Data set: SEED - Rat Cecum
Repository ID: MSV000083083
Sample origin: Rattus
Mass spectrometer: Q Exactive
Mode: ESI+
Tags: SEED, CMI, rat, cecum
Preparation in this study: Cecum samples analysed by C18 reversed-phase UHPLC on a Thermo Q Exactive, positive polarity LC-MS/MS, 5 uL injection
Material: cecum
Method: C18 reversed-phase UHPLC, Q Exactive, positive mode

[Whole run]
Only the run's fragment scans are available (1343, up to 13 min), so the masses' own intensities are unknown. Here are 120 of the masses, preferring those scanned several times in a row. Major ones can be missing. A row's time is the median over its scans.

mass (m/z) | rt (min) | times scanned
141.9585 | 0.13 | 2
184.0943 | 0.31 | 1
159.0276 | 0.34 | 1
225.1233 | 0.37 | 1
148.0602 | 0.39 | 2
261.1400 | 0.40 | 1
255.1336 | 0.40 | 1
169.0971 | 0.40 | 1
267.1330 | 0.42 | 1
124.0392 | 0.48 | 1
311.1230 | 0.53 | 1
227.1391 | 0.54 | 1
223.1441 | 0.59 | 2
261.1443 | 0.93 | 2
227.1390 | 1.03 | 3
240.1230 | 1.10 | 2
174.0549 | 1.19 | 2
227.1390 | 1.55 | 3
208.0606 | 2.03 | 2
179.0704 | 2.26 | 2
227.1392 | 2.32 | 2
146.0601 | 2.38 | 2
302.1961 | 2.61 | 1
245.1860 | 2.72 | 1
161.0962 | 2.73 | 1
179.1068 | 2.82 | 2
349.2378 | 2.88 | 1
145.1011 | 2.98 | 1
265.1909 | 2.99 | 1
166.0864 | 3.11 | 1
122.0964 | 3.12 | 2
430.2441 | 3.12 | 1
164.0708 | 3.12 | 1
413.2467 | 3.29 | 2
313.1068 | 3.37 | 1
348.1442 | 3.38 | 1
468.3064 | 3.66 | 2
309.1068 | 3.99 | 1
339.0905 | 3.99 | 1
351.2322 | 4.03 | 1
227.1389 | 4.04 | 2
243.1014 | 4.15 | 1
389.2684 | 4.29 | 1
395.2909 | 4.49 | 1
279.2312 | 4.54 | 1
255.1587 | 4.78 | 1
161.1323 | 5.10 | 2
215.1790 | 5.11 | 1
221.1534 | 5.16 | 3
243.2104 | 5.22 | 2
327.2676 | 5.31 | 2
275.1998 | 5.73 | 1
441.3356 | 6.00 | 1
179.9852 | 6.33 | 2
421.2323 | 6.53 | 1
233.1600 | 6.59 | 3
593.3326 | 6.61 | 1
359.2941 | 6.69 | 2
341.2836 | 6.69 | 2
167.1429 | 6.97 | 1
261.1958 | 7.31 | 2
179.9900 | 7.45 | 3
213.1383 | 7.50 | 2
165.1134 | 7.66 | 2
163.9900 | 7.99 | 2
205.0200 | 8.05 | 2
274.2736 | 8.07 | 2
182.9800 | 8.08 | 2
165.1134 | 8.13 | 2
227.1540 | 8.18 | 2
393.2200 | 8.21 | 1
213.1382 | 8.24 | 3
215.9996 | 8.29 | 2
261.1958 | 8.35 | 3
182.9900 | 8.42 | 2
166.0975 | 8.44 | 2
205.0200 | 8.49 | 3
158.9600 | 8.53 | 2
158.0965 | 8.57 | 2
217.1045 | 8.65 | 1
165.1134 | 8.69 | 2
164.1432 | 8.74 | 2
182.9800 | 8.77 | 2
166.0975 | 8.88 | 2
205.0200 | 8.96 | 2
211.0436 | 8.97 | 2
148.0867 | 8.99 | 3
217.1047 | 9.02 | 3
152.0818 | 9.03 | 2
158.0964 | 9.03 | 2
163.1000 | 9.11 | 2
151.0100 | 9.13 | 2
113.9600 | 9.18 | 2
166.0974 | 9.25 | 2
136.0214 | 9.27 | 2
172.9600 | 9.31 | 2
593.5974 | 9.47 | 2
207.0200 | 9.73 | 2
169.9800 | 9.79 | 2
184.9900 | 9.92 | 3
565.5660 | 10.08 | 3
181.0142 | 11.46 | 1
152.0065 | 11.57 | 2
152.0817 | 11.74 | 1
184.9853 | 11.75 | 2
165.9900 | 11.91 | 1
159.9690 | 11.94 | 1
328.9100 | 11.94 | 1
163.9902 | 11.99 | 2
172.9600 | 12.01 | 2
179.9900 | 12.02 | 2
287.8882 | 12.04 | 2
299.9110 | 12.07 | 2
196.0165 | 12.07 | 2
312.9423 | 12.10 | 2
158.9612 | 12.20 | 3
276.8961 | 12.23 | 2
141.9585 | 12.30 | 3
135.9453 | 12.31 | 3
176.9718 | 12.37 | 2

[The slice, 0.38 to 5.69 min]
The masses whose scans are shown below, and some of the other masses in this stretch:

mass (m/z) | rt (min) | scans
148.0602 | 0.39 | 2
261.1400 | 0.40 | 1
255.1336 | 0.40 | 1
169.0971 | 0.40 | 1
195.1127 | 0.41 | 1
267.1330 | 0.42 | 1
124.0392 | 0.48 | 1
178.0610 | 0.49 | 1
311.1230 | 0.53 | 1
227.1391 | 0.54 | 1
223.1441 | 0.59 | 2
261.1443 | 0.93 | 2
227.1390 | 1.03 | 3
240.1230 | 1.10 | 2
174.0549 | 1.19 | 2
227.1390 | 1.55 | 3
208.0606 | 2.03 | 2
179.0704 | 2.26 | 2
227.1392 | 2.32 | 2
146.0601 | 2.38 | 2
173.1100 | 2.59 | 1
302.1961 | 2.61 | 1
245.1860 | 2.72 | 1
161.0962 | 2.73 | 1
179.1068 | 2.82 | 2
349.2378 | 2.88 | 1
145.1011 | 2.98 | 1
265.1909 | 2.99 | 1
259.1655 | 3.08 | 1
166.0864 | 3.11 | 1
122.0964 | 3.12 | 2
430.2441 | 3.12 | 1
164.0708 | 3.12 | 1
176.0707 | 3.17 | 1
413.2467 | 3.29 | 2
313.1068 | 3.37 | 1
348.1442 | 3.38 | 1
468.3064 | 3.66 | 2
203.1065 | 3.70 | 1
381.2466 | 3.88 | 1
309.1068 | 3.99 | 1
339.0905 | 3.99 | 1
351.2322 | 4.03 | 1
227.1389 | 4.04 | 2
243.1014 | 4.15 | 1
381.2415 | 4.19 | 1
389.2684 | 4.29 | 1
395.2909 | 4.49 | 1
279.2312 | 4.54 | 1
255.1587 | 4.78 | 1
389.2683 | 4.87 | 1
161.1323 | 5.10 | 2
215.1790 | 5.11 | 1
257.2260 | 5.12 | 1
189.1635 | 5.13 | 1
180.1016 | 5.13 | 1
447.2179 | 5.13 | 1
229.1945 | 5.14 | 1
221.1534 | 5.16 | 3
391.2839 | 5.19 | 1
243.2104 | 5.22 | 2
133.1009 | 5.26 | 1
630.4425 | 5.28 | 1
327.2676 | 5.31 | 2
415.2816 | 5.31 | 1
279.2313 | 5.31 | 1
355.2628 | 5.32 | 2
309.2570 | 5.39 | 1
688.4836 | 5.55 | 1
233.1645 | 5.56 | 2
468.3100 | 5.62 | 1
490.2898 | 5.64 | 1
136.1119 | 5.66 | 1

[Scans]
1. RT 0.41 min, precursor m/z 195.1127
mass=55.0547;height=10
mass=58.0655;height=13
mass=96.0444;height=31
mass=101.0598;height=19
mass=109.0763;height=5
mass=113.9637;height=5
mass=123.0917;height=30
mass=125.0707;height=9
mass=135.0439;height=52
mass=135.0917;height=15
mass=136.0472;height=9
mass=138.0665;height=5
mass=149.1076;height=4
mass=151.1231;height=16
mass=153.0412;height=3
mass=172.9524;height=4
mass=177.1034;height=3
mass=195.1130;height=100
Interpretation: The ion is C10H15N2O2+.
Peak formulas, by exact mass: 55.0547: C4H7+; 58.0655: C3H8N+; 96.0444: C5H6NO+; 101.0598: C5H9O2+; 109.0763: C6H9N2+; 123.0917: C7H11N2+; 125.0707: C6H9N2O+; 135.0439: C8H7O2+; 135.0917: C8H11N2+; 138.0665: C8H10O2+•; 149.1076: C9H13N2+; 151.1231: C9H15N2+; 195.1130: C10H15N2O2+ (precursor)

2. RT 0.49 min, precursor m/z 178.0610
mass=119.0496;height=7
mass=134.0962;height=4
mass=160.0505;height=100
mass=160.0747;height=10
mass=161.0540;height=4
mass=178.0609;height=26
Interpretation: Ion C8H8N3O2+, likely [M+H]+ of C8H7N3O2; structure open.
Peak formulas, by exact mass: 160.0505: C8H6N3O+; 178.0609: C8H8N3O2+ (precursor)

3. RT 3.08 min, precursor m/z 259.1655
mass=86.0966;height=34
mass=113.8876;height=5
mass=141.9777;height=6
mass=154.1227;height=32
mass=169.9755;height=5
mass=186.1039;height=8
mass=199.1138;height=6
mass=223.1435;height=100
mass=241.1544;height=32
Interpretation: The ion is C12H23N2O4+.
Peak formulas, by exact mass: 86.0966: C5H12N+; 154.1227: C9H16NO+; 223.1435: C12H19N2O2+; 241.1544: C12H21N2O3+

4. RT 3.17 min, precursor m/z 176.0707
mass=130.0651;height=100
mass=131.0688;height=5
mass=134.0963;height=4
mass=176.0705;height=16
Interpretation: Ion C10H10NO2+, likely [M+H]+ of C10H9NO2; structure open.
Peak formulas, by exact mass: 130.0651: C9H8N+; 176.0705: C10H10NO2+ (precursor)
Candidates for C10H9NO2 [M+H]+, with the chance of each: Indole-3-acetic acid, O=C(O)Cc1c[nH]c2ccccc12 0.32; other 0.68

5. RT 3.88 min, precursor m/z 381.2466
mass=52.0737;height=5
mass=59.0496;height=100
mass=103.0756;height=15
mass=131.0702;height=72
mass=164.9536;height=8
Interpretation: Ion C18H37O8+, likely [M+H]+ of C18H36O8; structure open.
Peak formulas, by exact mass: 59.0496: C3H7O+; 103.0756: C5H11O2+; 131.0702: C6H11O3+
Candidates for C18H36O8 [M+H]+, with the chance of each: CC(O)COC(C)COC(C)COC(C)COC(C)COC(C)C(=O)O (in silico) 0.18; CC(O)COC(C)COC(C)COC(C)C(=O)OC(C)COC(C)CO 0.05; CC(O)COC(C)COC(C)COC(C)COC(C)COCCC(=O)O 0.03; other 0.74

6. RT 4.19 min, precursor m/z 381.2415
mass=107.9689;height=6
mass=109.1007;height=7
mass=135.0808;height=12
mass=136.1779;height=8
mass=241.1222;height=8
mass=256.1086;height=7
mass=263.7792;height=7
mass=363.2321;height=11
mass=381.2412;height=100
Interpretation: Ion formula probably C25H33O3+.
Peak formulas, by exact mass: 109.1007: C8H13+; 135.0808: C9H11O+; 241.1222: C16H17O2+; 256.1086: C16H16O3+•; 363.2321: C25H31O2+; 381.2412: C25H33O3+ (precursor)

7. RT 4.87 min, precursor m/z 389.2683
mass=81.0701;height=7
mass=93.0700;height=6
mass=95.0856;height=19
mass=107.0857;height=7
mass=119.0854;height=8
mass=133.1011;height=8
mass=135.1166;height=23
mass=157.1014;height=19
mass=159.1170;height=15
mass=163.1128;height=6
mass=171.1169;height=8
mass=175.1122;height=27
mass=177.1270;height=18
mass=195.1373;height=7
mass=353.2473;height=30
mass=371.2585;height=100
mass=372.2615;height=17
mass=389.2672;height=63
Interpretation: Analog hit: a known compound | COC(=O)CCC(C)C1CCC2C3CC(=O)C4CC(O)CCC4(C)C3CCC12C | [M+H]+ | delta -16.0313 | -CH4. 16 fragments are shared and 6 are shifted. Ion C24H37O4+, neutral C24H36O4. Treat the relationship as a lead only.
Peak formulas, by exact mass: 81.0701: C6H9+; 93.0700: C7H9+; 95.0856: C7H11+; 107.0857: C8H11+; 119.0854: C9H11+; 133.1011: C10H13+; 135.1166: C10H15+; 157.1014: C12H13+; 159.1170: C12H15+; 171.1169: C13H15+; 175.1122: C12H15O+; 177.1270: C12H17O+; 353.2473: C24H33O2+; 371.2585: C24H35O3+; 389.2672: C24H37O4+ (precursor)

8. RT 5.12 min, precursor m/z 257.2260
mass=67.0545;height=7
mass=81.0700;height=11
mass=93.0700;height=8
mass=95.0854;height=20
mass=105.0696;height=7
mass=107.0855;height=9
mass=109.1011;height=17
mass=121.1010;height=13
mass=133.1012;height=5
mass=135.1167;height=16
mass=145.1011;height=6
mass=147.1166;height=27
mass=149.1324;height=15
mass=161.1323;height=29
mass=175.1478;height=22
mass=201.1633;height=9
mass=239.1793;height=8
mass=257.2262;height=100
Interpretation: The ion is C19H29+.
Peak formulas, by exact mass: 67.0545: C5H7+; 81.0700: C6H9+; 93.0700: C7H9+; 95.0854: C7H11+; 105.0696: C8H9+; 107.0855: C8H11+; 109.1011: C8H13+; 121.1010: C9H13+; 133.1012: C10H13+; 135.1167: C10H15+; 145.1011: C11H13+; 147.1166: C11H15+; 149.1324: C11H17+; 161.1323: C12H17+; 175.1478: C13H19+; 201.1633: C15H21+; 257.2262: C19H29+ (precursor)
Candidates, with the chance of each: Androstane-3,17-diol, CC12CCC3C(CCC4CC(O)CCC43C)C1CCC2O as [M+H-2H2O]+ 0.14; CC12CCCC1C1CC=C3CC(O)CCC3(C)C1CC2 as [M+H-H2O]+ 0.09; CC12CCCC=C1CCC1C2CCC2(C)C(O)CCC12 as [M+H-H2O]+ 0.09; other 0.68

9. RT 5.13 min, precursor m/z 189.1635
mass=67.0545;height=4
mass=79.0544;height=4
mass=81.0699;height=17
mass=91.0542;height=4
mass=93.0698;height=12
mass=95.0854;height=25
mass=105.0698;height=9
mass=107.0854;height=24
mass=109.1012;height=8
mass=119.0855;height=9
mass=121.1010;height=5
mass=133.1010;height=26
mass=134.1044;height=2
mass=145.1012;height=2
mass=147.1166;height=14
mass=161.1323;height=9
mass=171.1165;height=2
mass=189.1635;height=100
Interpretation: The ion is C14H21+.
Peak formulas, by exact mass: 67.0545: C5H7+; 79.0544: C6H7+; 81.0699: C6H9+; 91.0542: C7H7+; 93.0698: C7H9+; 95.0854: C7H11+; 105.0698: C8H9+; 107.0854: C8H11+; 109.1012: C8H13+; 119.0855: C9H11+; 121.1010: C9H13+; 133.1010: C10H13+; 145.1012: C11H13+; 147.1166: C11H15+; 161.1323: C12H17+; 189.1635: C14H21+ (precursor)

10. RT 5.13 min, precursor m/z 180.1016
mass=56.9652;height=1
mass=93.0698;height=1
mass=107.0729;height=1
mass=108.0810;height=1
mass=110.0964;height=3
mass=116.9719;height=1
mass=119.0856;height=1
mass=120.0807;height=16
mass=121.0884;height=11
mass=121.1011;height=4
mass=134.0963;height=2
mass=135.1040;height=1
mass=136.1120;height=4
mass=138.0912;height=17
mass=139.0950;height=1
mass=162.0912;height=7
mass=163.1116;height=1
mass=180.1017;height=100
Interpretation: The ion is C10H14NO2+.
Peak formulas, by exact mass: 93.0698: C7H9+; 110.0964: C7H12N+; 119.0856: C9H11+; 120.0807: C8H10N+; 121.0884: C8H11N+•; 121.1011: C9H13+; 134.0963: C9H12N+; 136.1120: C9H14N+; 138.0912: C8H12NO+; 162.0912: C10H12NO+; 180.1017: C10H14NO2+ (precursor)

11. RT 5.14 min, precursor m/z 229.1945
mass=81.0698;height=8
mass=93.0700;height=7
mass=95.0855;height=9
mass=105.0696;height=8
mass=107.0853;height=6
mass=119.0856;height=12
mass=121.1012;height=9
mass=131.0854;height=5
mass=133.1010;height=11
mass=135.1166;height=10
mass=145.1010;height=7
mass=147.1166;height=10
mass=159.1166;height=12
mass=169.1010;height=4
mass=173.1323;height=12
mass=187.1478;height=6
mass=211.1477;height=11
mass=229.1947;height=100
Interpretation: The ion is C17H25+.
Peak formulas, by exact mass: 81.0698: C6H9+; 93.0700: C7H9+; 95.0855: C7H11+; 105.0696: C8H9+; 107.0853: C8H11+; 119.0856: C9H11+; 121.1012: C9H13+; 131.0854: C10H11+; 133.1010: C10H13+; 135.1166: C10H15+; 145.1010: C11H13+; 147.1166: C11H15+; 159.1166: C12H15+; 173.1323: C13H17+; 187.1478: C14H19+; 229.1947: C17H25+ (precursor)

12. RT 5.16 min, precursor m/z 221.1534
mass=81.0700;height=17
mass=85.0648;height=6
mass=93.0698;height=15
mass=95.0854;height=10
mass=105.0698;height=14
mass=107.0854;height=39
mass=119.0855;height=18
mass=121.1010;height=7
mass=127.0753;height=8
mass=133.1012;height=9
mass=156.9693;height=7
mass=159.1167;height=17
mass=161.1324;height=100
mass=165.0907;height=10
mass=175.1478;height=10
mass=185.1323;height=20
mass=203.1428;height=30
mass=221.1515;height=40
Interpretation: The ion is C14H21O2+.
Peak formulas, by exact mass: 81.0700: C6H9+; 85.0648: C5H9O+; 93.0698: C7H9+; 95.0854: C7H11+; 105.0698: C8H9+; 107.0854: C8H11+; 119.0855: C9H11+; 121.1010: C9H13+; 127.0753: C7H11O2+; 133.1012: C10H13+; 159.1167: C12H15+; 161.1324: C12H17+; 165.0907: C10H13O2+; 175.1478: C13H19+; 185.1323: C14H17+; 203.1428: C14H19O+; 221.1515: C14H21O2+ (precursor)

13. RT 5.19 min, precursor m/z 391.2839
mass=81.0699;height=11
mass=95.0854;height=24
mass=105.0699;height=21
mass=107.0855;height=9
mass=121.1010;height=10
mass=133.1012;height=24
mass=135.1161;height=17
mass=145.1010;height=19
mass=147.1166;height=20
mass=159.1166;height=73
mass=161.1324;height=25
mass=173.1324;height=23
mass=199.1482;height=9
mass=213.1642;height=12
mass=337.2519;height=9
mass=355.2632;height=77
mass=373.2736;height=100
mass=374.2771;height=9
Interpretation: The ion is C24H39O4+. Likely class: Steroids and steroid derivatives.
Peak formulas, by exact mass: 81.0699: C6H9+; 95.0854: C7H11+; 105.0699: C8H9+; 107.0855: C8H11+; 121.1010: C9H13+; 133.1012: C10H13+; 135.1161: C10H15+; 145.1010: C11H13+; 147.1166: C11H15+; 159.1166: C12H15+; 161.1324: C12H17+; 173.1324: C13H17+; 199.1482: C15H19+; 213.1642: C16H21+; 337.2519: C24H33O+; 355.2632: C24H35O2+; 373.2736: C24H37O3+

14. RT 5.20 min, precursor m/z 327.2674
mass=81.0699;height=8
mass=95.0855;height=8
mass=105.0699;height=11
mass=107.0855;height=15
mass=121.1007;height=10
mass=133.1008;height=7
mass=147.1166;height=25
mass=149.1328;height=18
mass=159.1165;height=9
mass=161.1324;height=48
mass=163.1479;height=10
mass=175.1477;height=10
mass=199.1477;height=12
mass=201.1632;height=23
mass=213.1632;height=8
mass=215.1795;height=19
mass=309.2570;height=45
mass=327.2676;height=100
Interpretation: The ion is C23H35O+.
Peak formulas, by exact mass: 81.0699: C6H9+; 95.0855: C7H11+; 105.0699: C8H9+; 107.0855: C8H11+; 121.1007: C9H13+; 133.1008: C10H13+; 147.1166: C11H15+; 149.1328: C11H17+; 159.1165: C12H15+; 161.1324: C12H17+; 163.1479: C12H19+; 175.1477: C13H19+; 199.1477: C15H19+; 201.1632: C15H21+; 213.1632: C16H21+; 215.1795: C16H23+; 309.2570: C23H33+; 327.2676: C23H35O+ (precursor)
Candidates for C23H34O [M+H]+, with the chance of each: C=C1C=CCC23CCC4C(CCC5CC(O)CCC54C)C2CCC13 0.07; C#CC(C)C1CCC2C3CC=C4CC(O)CCC4(C)C3CCC12C 0.06; CC1CC(O)CC2CCC3=C4CCC5CCCCC5C4=CCC3C12 0.03; other 0.84

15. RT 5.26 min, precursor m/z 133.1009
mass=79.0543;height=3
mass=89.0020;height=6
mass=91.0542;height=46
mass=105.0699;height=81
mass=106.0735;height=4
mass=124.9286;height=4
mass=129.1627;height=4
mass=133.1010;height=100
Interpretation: The ion is C10H13+.
Peak formulas, by exact mass: 79.0543: C6H7+; 91.0542: C7H7+; 105.0699: C8H9+; 133.1010: C10H13+ (precursor)

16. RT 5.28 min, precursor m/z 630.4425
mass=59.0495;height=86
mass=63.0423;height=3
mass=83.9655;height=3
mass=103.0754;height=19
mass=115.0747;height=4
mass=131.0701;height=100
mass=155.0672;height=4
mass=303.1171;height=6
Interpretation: Ion C30H64NO12+, likely [M+NH4]+ of C30H60O12; structure open.
Peak formulas, by exact mass: 59.0495: C3H7O+; 103.0754: C5H11O2+; 131.0701: C6H11O3+
Candidates for C30H60O12 [M+NH4]+, with the chance of each: CC(O)COC(C)COC(C)COC(C)COC(C)COC(C)COC(C)COC(C)COC(C)COC(C)C(=O)O (in silico) 0.11; CC(O)COC(C)COC(C)COC(C)COC(C)COC(C)COC(C)COC(C)COC(C)COCCC(=O)O 0.04; other 0.85

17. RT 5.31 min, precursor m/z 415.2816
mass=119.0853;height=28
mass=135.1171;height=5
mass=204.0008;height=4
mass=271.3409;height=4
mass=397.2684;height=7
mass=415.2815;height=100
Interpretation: The ion is C24H40NaO4+.
Peak formulas, by exact mass: 119.0853: C9H11+; 135.1171: C10H15+; 415.2815: C24H40NaO4+ (precursor)
Candidates for C24H40O4 [M+Na]+, with the chance of each: Proctorione C, CCCCCCC=CCCCCCCCCCC(=O)C1=C(O)C(O)CCC1=O 0.11; other 0.89

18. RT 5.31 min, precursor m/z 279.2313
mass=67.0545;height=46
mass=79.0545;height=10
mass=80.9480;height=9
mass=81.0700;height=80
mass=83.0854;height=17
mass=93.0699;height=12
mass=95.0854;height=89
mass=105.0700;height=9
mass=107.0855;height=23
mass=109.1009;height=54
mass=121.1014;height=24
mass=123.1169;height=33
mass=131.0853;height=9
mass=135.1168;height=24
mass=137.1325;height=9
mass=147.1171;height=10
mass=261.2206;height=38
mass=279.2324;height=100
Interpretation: The ion is C18H31O2+. Likely class: Fatty Acyls.
Peak formulas, by exact mass: 67.0545: C5H7+; 79.0545: C6H7+; 81.0700: C6H9+; 83.0854: C6H11+; 93.0699: C7H9+; 95.0854: C7H11+; 105.0700: C8H9+; 107.0855: C8H11+; 109.1009: C8H13+; 121.1014: C9H13+; 123.1169: C9H15+; 131.0853: C10H11+; 135.1168: C10H15+; 137.1325: C10H17+; 147.1171: C11H15+; 261.2206: C18H29O+; 279.2324: C18H31O2+ (precursor)

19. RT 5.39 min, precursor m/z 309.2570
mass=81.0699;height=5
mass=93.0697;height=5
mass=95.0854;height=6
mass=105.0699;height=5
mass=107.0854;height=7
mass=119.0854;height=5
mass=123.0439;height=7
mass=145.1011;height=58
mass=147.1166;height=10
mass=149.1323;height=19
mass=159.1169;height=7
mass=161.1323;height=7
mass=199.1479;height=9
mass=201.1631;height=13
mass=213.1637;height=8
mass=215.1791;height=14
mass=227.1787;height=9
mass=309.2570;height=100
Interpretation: The ion is C23H33+. May be an in-source fragment.
Peak formulas, by exact mass: 81.0699: C6H9+; 93.0697: C7H9+; 95.0854: C7H11+; 105.0699: C8H9+; 107.0854: C8H11+; 119.0854: C9H11+; 145.1011: C11H13+; 147.1166: C11H15+; 149.1323: C11H17+; 159.1169: C12H15+; 161.1323: C12H17+; 199.1479: C15H19+; 201.1631: C15H21+; 213.1637: C16H21+; 215.1791: C16H23+; 227.1787: C17H23+; 309.2570: C23H33+ (precursor)

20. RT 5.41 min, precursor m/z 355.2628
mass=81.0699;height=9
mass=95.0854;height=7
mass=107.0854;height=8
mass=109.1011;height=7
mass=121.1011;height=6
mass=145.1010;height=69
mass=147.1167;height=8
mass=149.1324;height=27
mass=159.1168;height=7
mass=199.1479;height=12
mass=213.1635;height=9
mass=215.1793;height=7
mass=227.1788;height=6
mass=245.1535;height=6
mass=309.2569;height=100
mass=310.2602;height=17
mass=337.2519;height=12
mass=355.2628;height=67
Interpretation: The ion is C24H35O2+. Likely class: Steroids and steroid derivatives.
Peak formulas, by exact mass: 81.0699: C6H9+; 95.0854: C7H11+; 107.0854: C8H11+; 109.1011: C8H13+; 121.1011: C9H13+; 145.1010: C11H13+; 147.1167: C11H15+; 149.1324: C11H17+; 159.1168: C12H15+; 199.1479: C15H19+; 213.1635: C16H21+; 215.1793: C16H23+; 227.1788: C17H23+; 245.1535: C16H21O2+; 309.2569: C23H33+; 337.2519: C24H33O+; 355.2628: C24H35O2+ (precursor)

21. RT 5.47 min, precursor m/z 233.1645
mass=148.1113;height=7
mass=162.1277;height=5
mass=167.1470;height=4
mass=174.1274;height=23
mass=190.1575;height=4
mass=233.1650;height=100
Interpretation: The ion is C14H21N2O+.
Peak formulas, by exact mass: 148.1113: C10H14N+; 162.1277: C11H16N+; 174.1274: C12H16N+; 233.1650: C14H21N2O+ (precursor)

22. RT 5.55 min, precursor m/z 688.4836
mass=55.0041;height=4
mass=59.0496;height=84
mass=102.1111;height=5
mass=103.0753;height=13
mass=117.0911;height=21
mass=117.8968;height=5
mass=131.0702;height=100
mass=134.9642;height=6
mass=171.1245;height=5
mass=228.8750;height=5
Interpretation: Ion C33H70NO13+, likely [M+NH4]+ of C33H66O13; structure open. Likely class: Organooxygen compounds.
Peak formulas, by exact mass: 59.0496: C3H7O+; 103.0753: C5H11O2+; 117.0911: C6H13O2+; 131.0702: C6H11O3+
Candidates for C33H66O13 [M+NH4]+, with the chance of each: CC(O)COC(C)COC(C)COC(C)COC(C)COC(C)COC(C)COC(C)COC(C)COC(C)COC(C)C(=O)O (in silico) 0.10; CC(O)COC(C)COC(C)COC(C)COC(C)COC(C)COC(C)COC(C)COC(C)COC(C)COCCC(=O)O 0.08; other 0.82

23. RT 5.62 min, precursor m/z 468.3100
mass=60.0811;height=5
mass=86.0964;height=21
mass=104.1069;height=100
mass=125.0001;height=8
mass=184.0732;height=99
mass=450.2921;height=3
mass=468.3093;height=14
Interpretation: Lipid: LPC 14:0 (C22H46NO7P, [M+H]+).
Peak formulas, by exact mass: 60.0811: C3H10N+; 86.0964: C5H12N+; 104.1069: C5H14NO+; 125.0001: C2H6O4P+; 184.0732: C5H15NO4P+; 468.3093: C22H47NO7P+ (precursor)

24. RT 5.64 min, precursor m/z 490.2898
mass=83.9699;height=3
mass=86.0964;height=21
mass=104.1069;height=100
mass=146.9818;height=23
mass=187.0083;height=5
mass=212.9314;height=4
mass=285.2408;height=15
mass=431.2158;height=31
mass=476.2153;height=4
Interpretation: Lipid LPC 14:0 (C22H46NO7P, [M+Na]+), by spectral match.
Peak formulas, by exact mass: 86.0964: C5H12N+; 104.1069: C5H14NO+; 146.9818: C2H5NaO4P+; 431.2158: C19H37NaO7P+

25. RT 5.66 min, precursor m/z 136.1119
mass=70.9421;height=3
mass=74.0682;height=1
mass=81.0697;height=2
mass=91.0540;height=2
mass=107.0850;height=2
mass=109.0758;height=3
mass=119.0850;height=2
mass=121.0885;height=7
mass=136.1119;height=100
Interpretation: The ion is C9H14N+.
Peak formulas, by exact mass: 81.0697: C6H9+; 91.0540: C7H7+; 107.0850: C8H11+; 119.0850: C9H11+; 121.0885: C8H11N+•; 136.1119: C9H14N+ (precursor)

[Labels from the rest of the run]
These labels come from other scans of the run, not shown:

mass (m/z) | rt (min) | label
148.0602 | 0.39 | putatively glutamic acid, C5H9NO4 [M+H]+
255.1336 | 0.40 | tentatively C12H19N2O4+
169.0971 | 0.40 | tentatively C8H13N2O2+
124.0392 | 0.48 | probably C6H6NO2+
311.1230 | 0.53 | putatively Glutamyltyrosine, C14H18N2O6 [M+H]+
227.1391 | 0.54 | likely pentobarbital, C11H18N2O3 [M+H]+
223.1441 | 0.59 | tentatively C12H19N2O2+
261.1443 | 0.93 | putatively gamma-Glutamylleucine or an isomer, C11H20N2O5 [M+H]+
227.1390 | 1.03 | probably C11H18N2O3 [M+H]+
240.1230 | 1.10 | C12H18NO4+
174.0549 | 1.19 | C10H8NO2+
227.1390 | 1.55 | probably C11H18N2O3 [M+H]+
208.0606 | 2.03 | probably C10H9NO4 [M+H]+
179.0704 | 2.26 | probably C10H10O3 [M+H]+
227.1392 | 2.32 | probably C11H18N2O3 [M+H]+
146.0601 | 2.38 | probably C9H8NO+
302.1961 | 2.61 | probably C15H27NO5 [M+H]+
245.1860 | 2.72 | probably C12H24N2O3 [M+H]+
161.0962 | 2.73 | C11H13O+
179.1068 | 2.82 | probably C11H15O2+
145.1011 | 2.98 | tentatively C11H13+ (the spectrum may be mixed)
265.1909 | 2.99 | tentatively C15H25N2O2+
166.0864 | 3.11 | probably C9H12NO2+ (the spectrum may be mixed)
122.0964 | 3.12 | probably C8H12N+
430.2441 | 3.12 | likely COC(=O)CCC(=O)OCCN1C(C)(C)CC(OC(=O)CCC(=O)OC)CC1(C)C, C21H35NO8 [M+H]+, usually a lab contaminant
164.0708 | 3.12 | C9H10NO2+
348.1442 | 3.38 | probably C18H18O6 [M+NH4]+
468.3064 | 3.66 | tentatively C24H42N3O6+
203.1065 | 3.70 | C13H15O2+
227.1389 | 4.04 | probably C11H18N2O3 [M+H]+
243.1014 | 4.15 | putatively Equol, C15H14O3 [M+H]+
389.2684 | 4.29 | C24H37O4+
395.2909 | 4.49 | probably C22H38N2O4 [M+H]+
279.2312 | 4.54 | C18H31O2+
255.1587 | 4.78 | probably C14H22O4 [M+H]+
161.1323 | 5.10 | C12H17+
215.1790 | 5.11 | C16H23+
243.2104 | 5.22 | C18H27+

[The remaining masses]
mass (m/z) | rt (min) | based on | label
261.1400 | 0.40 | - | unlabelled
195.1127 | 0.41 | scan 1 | C10H15N2O2+
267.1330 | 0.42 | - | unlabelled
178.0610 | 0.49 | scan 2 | probably C8H7N3O2 [M+H]+
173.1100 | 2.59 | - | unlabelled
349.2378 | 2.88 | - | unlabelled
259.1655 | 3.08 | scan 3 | C12H23N2O4+
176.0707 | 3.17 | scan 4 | probably C10H9NO2 [M+H]+
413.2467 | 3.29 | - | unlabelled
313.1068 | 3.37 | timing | probably [M+H-H2O]+ of the molecule that gives 348.1442 (C18H18O6)
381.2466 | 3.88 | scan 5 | probably C18H36O8 [M+H]+
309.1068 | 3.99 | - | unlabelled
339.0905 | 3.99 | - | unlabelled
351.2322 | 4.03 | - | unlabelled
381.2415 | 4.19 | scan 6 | tentatively C25H33O3+
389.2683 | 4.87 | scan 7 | probably C24H36O4 [M+H]+
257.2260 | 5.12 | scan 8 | C19H29+
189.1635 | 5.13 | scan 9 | C14H21+
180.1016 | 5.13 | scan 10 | C10H14NO2+
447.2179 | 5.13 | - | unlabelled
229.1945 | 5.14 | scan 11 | C17H25+
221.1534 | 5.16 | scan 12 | C14H21O2+
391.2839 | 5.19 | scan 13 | C24H39O4+
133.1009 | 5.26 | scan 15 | C10H13+
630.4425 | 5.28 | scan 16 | probably C30H60O12 [M+NH4]+
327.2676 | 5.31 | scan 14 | C23H35O+
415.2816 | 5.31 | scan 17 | C24H40NaO4+
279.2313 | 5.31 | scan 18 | C18H31O2+
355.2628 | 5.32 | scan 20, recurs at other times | C24H35O2+ (perhaps background, or a peak's tail)
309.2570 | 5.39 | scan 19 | probably C23H33+
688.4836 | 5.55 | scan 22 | probably C33H66O13 [M+NH4]+
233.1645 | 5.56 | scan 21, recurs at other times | C14H21N2O+ (perhaps background, or a peak's tail)
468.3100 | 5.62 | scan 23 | LPC 14:0, C22H46NO7P [M+H]+
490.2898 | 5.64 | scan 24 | putatively LPC 14:0, C22H46NO7P [M+Na]+
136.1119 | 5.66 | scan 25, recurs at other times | C9H14N+ (perhaps background, or a peak's tail)

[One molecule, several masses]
- At 3.38 min, 2 masses probably come from one molecule, C18H18O6: 348.1442 [M+NH4]+ and 313.1068 [M+H-H2O]+.